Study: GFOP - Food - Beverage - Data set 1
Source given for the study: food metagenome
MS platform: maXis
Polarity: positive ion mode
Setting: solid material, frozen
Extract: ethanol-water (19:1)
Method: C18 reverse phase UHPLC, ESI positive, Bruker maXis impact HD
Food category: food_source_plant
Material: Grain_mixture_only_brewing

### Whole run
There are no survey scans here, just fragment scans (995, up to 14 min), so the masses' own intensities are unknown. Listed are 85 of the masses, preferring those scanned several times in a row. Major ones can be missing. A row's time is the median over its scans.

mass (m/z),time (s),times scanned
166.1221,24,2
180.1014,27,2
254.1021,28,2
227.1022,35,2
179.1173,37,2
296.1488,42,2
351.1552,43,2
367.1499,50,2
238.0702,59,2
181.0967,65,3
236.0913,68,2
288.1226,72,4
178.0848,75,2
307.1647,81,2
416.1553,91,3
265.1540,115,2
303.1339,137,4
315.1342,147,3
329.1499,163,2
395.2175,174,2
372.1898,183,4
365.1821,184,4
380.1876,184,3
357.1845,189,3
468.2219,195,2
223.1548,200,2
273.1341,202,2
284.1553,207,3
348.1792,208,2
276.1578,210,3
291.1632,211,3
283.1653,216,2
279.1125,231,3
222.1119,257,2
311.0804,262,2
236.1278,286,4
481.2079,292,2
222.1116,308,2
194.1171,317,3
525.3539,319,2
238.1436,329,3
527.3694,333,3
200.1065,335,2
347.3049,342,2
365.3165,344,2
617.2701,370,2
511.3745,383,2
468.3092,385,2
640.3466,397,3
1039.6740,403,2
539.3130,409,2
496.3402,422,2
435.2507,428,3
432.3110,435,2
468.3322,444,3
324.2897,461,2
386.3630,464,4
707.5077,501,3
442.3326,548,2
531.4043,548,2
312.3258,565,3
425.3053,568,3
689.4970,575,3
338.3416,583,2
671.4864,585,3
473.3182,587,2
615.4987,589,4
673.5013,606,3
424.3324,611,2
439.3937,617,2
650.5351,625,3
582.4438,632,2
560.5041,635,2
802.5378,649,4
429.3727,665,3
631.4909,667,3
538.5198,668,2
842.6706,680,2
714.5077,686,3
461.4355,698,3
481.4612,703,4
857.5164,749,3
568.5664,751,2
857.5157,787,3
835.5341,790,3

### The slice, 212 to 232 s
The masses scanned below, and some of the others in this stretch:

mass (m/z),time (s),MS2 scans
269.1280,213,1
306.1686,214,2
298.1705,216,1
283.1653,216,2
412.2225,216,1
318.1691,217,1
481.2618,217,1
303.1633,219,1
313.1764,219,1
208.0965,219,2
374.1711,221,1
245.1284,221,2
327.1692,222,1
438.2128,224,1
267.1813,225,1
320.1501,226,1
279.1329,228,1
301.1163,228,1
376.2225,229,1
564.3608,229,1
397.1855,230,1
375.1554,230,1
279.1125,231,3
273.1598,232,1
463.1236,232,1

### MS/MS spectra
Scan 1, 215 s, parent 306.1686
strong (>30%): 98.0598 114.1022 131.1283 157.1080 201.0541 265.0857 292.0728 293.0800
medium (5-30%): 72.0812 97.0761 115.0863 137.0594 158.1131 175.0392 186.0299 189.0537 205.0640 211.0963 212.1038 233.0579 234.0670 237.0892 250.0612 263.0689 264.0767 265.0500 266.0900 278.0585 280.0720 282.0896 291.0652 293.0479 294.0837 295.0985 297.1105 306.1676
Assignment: Best ion formula, uncertain: C15H25NNaO4+. Another ion of the same compound would help confirm this. Some main peaks are unassigned, so the spectrum may be mixed.

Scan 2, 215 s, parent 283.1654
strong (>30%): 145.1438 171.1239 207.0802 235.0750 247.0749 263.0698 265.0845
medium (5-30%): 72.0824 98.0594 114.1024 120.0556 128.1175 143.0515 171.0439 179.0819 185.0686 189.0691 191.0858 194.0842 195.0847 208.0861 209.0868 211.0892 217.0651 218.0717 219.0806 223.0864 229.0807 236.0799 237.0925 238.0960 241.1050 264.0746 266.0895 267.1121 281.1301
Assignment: Fragments with one fitting formula: 145.1438 C6H17N4+, 128.1175 C6H14N3+.

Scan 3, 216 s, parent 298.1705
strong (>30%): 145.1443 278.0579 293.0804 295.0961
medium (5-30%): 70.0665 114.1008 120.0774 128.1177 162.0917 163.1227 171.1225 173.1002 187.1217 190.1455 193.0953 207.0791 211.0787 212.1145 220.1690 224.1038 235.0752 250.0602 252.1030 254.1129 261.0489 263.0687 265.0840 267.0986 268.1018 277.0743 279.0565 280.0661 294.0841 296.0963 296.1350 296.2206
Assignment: Fragments with one fitting formula: 163.1227 C10H15N2+, 145.1443 C6H17N4+, 128.1177 C6H14N3+.

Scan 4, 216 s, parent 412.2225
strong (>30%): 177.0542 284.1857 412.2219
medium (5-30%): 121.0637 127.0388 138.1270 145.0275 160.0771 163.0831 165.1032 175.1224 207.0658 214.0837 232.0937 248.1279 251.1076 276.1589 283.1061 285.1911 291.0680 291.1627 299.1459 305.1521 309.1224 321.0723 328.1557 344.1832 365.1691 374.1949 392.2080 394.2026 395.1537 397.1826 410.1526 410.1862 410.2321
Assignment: Best ion formula, uncertain: C23H30N3O4+. This scan alone may not settle the call.
Peak formulas, by exact mass:
- m/z 412.2219 C23H30N3O4+ precursor
- m/z 344.1832 C20H26NO4+ (C3H4N2 lost)
- m/z 328.1557 C22H20N2O+•
- m/z 309.1224 C18H17N2O3+ (C5H13NO lost)
- m/z 305.1521 C21H21O2+ (C2H9N3O2 lost)
- m/z 284.1857 C15H26NO4+ (C8H4N2 lost)
- m/z 283.1061 C16H15N2O3+ (C7H15NO lost)
- m/z 276.1589 C16H22NO3+ (C7H8N2O lost)
- m/z 248.1279 C14H18NO3+ (C9H12N2O lost)
- m/z 177.0542 C10H9O3+
- m/z 175.1224 C11H15N2+
- m/z 145.0275 C9H5O2+
- m/z 138.1270 C9H16N+
- m/z 127.0388 C6H7O3+
- m/z 121.0637 C8H9O+

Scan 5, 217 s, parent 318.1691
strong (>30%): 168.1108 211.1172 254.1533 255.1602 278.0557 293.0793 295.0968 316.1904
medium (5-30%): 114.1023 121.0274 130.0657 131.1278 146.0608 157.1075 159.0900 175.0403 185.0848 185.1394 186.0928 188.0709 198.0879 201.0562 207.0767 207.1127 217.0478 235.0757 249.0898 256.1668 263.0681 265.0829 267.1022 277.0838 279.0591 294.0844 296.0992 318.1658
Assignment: Neutral losses: CH2O2 + H2O to 254.1533. Fragments with one fitting formula: 157.1075 C6H13N4O+, 131.1278 C5H15N4+, 130.0657 C9H8N+.

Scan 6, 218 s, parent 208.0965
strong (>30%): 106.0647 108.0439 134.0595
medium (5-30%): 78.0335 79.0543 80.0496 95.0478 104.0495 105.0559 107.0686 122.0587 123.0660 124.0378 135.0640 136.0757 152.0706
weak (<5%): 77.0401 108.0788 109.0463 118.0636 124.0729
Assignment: Ion formula C11H14NO3+; adduct and structure open.
Peak formulas, by exact mass:
- m/z 152.0706 C8H10NO2+ (C3H4O lost)
- m/z 136.0757 C8H10NO+ (C3H4O2 lost)
- m/z 134.0595 C8H8NO+ (C3H6O2 lost)
- m/z 108.0439 C6H6NO+ (C5H8O2 lost)
- m/z 106.0647 C7H8N+ (C4H6O3 lost)
- m/z 104.0495 C7H6N+ (C4H8O3 lost)
- m/z 80.0496 C5H6N+ (C6H8O3 lost)
- m/z 79.0543 C6H7+ (C5H7NO3 lost)
- m/z 78.0335 C5H4N+ (C6H10O3 lost)

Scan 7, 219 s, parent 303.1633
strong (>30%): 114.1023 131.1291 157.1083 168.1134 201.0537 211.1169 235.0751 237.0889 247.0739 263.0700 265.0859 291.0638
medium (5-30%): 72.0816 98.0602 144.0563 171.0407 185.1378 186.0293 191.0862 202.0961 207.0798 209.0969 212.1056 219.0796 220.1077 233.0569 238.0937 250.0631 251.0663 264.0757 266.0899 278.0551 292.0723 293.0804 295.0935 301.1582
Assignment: Fragments with one fitting formula: 131.1291 C5H15N4+, 98.0602 C5H8NO+.

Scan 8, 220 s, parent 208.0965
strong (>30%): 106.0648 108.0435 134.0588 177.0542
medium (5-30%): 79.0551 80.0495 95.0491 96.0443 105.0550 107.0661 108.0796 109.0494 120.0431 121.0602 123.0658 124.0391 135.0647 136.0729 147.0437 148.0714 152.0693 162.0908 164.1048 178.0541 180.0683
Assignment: Ion formula C11H14NO3+; adduct and structure open.
Peak formulas, by exact mass:
- m/z 177.0542 C10H9O3+ (CH5N lost)
- m/z 162.0908 C10H12NO+ (CH2O2 lost)
- m/z 152.0693 C8H10NO2+ (C3H4O lost)
- m/z 147.0437 C9H7O2+ (C2H7NO lost)
- m/z 134.0588 C8H8NO+ (C3H6O2 lost)
- m/z 124.0391 C6H6NO2+ (C5H8O lost)
- m/z 120.0431 C7H6NO+ (C4H8O2 lost)
- m/z 108.0796 C7H10N+ (C4H4O3 lost)
- m/z 108.0435 C6H6NO+ (C5H8O2 lost)
- m/z 106.0648 C7H8N+ (C4H6O3 lost)
- m/z 105.0550 C4H9O3+ (C7H5N lost)
- m/z 96.0443 C5H6NO+ (C6H8O2 lost)
- m/z 95.0491 C6H7O+ (C5H7NO2 lost)
- m/z 80.0495 C5H6N+ (C6H8O3 lost)

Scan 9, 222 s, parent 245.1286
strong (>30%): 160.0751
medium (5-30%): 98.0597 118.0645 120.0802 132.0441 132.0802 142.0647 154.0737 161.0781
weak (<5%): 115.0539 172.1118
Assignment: Ion C14H17N2O2+, likely [M+H]+ of C14H16N2O2; structure open.
Candidates for C14H16N2O2 [M+H]+, with the chance of each:
- CC1Cc2ccccc2N1C(=O)C(=O)NC1CC1, p=12%
- N-[2-(5-hydroxy-1H-indol-3-yl)ethyl]cyclopropanecarboxamide, O=C(NCCc1c[nH]c2ccc(O)cc12)C1CC1, p=6%
- CC=CC(=O)NCCc1c[nH]c2ccc(O)cc12 (in silico), p=4%
- C=C(C)C(=O)NCCc1c[nH]c2ccc(O)cc12 (in silico), p=3%
- something else, p=75%
Peak formulas, by exact mass:
- m/z 160.0751 C10H10NO+ (C4H7NO lost)
- m/z 154.0737 C7H10N2O2+•
- m/z 142.0647 C10H8N+ (C4H9NO2 lost)
- m/z 132.0802 C9H10N+ (C5H7NO2 lost)
- m/z 132.0441 C8H6NO+ (C6H11NO lost)
- m/z 120.0802 C8H10N+ (C6H7NO2 lost)
- m/z 118.0645 C8H8N+ (C6H9NO2 lost)
- m/z 98.0597 C5H8NO+ (C9H9NO lost)

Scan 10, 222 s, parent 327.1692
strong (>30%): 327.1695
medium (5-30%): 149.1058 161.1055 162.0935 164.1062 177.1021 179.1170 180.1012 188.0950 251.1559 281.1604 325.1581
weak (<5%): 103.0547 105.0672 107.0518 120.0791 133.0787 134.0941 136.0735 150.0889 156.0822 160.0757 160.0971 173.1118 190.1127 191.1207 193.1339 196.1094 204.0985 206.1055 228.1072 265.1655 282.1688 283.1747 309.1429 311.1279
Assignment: Fragments with one fitting formula: 160.0971 C7H14NO3+, 103.0547 C8H7+.

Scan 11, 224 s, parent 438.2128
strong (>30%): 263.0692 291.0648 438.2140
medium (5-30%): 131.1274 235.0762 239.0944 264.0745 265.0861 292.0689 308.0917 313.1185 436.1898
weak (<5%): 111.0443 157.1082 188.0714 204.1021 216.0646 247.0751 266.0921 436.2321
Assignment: Best ion formula, uncertain: C23H28N5O4+.
Peak formulas, by exact mass:
- m/z 438.2140 C23H28N5O4+ precursor
- m/z 313.1185 C17H17N2O4+ (C6H11N3 lost)
- m/z 308.0917 C18H14NO4+ (C5H14N4 lost)
- m/z 291.0648 C18H11O4+ (C5H17N5 lost)
- m/z 265.0861 C17H13O3+ (C6H15N5O lost)
- m/z 263.0692 C17H11O3+ (C6H17N5O lost)
- m/z 239.0944 C15H13NO2+•
- m/z 204.1021 C12H14NO2+
- m/z 157.1082 C6H13N4O+

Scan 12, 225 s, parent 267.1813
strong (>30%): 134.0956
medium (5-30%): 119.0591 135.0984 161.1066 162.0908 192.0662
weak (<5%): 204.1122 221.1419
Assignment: The ion at 134.0956 would be the monomer if this is a proton-bound dimer. Ranked ion formulas (unconfirmed): C13H23N4O2+ 0.34. Fragments with one fitting formula: 161.1066 C10H13N2+, 134.0956 C9H12N+.

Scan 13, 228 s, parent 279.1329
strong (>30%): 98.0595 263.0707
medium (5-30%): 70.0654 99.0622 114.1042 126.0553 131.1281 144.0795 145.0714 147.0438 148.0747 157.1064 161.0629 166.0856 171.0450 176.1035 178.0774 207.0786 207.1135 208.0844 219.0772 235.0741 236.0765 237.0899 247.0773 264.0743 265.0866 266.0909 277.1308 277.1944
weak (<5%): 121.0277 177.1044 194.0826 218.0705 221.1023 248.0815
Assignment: Fragments with one fitting formula: 144.0795 C10H10N+, 131.1281 C5H15N4+, 126.0553 C6H8NO2+, 70.0654 C4H8N+.

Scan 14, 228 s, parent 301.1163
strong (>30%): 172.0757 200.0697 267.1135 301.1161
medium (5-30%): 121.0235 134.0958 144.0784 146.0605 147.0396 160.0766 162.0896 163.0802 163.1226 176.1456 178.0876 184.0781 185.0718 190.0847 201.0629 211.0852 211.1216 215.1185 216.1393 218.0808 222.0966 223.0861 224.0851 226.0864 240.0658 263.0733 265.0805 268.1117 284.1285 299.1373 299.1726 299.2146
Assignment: Fragments with one fitting formula: 163.1226 C10H15N2+, 134.0958 C9H12N+.

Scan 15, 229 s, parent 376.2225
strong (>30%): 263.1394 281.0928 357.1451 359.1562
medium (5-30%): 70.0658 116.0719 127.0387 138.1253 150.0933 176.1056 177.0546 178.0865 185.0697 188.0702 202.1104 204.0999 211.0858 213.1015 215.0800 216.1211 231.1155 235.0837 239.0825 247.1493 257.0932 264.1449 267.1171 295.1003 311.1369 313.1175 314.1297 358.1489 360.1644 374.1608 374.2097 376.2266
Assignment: Best ion formula, uncertain: C20H30N3O4+. This scan alone may not settle the call.

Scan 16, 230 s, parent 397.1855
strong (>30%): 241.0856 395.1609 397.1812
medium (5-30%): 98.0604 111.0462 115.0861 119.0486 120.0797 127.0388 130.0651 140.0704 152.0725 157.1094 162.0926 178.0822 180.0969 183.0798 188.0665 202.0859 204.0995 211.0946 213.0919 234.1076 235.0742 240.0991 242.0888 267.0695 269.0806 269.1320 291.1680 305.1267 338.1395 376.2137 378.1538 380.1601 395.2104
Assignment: Fragments with one fitting formula: 140.0704 C7H10NO2+, 130.0651 C9H8N+, 127.0388 C6H7O3+, 120.0797 C8H10N+, 115.0861 C5H11N2O+, 98.0604 C5H8NO+.

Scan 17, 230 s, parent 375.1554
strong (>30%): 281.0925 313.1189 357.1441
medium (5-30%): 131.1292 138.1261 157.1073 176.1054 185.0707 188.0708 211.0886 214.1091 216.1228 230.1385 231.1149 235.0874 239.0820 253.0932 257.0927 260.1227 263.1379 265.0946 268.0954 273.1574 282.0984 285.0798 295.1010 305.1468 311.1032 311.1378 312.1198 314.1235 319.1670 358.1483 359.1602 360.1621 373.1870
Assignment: Best ion formula, uncertain: C19H23N2O6+.
Peak formulas, by exact mass:
- m/z 357.1441 C19H21N2O5+ (H2O lost)
- m/z 313.1189 C17H17N2O4+ (C2H6O2 lost)
- m/z 311.1378 C18H19N2O3+ (CH2O2 + H2O lost)
- m/z 311.1032 C17H15N2O4+
- m/z 281.0925 C16H13N2O3+
- m/z 273.1574 C16H21N2O2+ (C3H2O4 lost)
- m/z 268.0954 C16H14NO3+ (C3H9NO3 lost)
- m/z 263.1379 C14H19N2O3+ (C5H4O3 lost)
- m/z 257.0927 C14H13N2O3+ (C5H10O3 lost)
- m/z 239.0820 C14H11N2O2+ (C5H12O4 lost)
- m/z 231.1149 C18H15+
- m/z 216.1228 C10H18NO4+ (C9H5NO2 lost)
- m/z 188.0708 C11H10NO2+ (C8H13NO4 lost)
- m/z 185.0707 C11H9N2O+ (C8H14O5 lost)

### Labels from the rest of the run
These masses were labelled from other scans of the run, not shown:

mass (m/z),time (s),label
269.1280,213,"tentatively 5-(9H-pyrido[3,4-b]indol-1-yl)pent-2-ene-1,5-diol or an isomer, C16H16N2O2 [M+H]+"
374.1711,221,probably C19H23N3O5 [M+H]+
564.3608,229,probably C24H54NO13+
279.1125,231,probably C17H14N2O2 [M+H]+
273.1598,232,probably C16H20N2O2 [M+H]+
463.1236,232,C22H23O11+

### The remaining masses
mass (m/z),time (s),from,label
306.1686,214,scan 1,tentatively C15H25NNaO4+ (the spectrum may be mixed)
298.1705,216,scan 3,not assigned
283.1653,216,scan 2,not assigned
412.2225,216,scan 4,tentatively C23H30N3O4+
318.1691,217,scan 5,not assigned
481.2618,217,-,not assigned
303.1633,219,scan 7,not assigned
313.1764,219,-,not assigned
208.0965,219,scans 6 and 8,C11H14NO3+
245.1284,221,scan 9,probably C14H16N2O2 [M+H]+
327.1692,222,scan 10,not assigned
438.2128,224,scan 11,tentatively C23H28N5O4+
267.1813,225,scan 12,not assigned
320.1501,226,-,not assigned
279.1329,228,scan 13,not assigned
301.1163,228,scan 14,not assigned
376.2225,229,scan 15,tentatively C20H30N3O4+
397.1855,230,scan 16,not assigned
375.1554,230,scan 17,tentatively C19H23N2O6+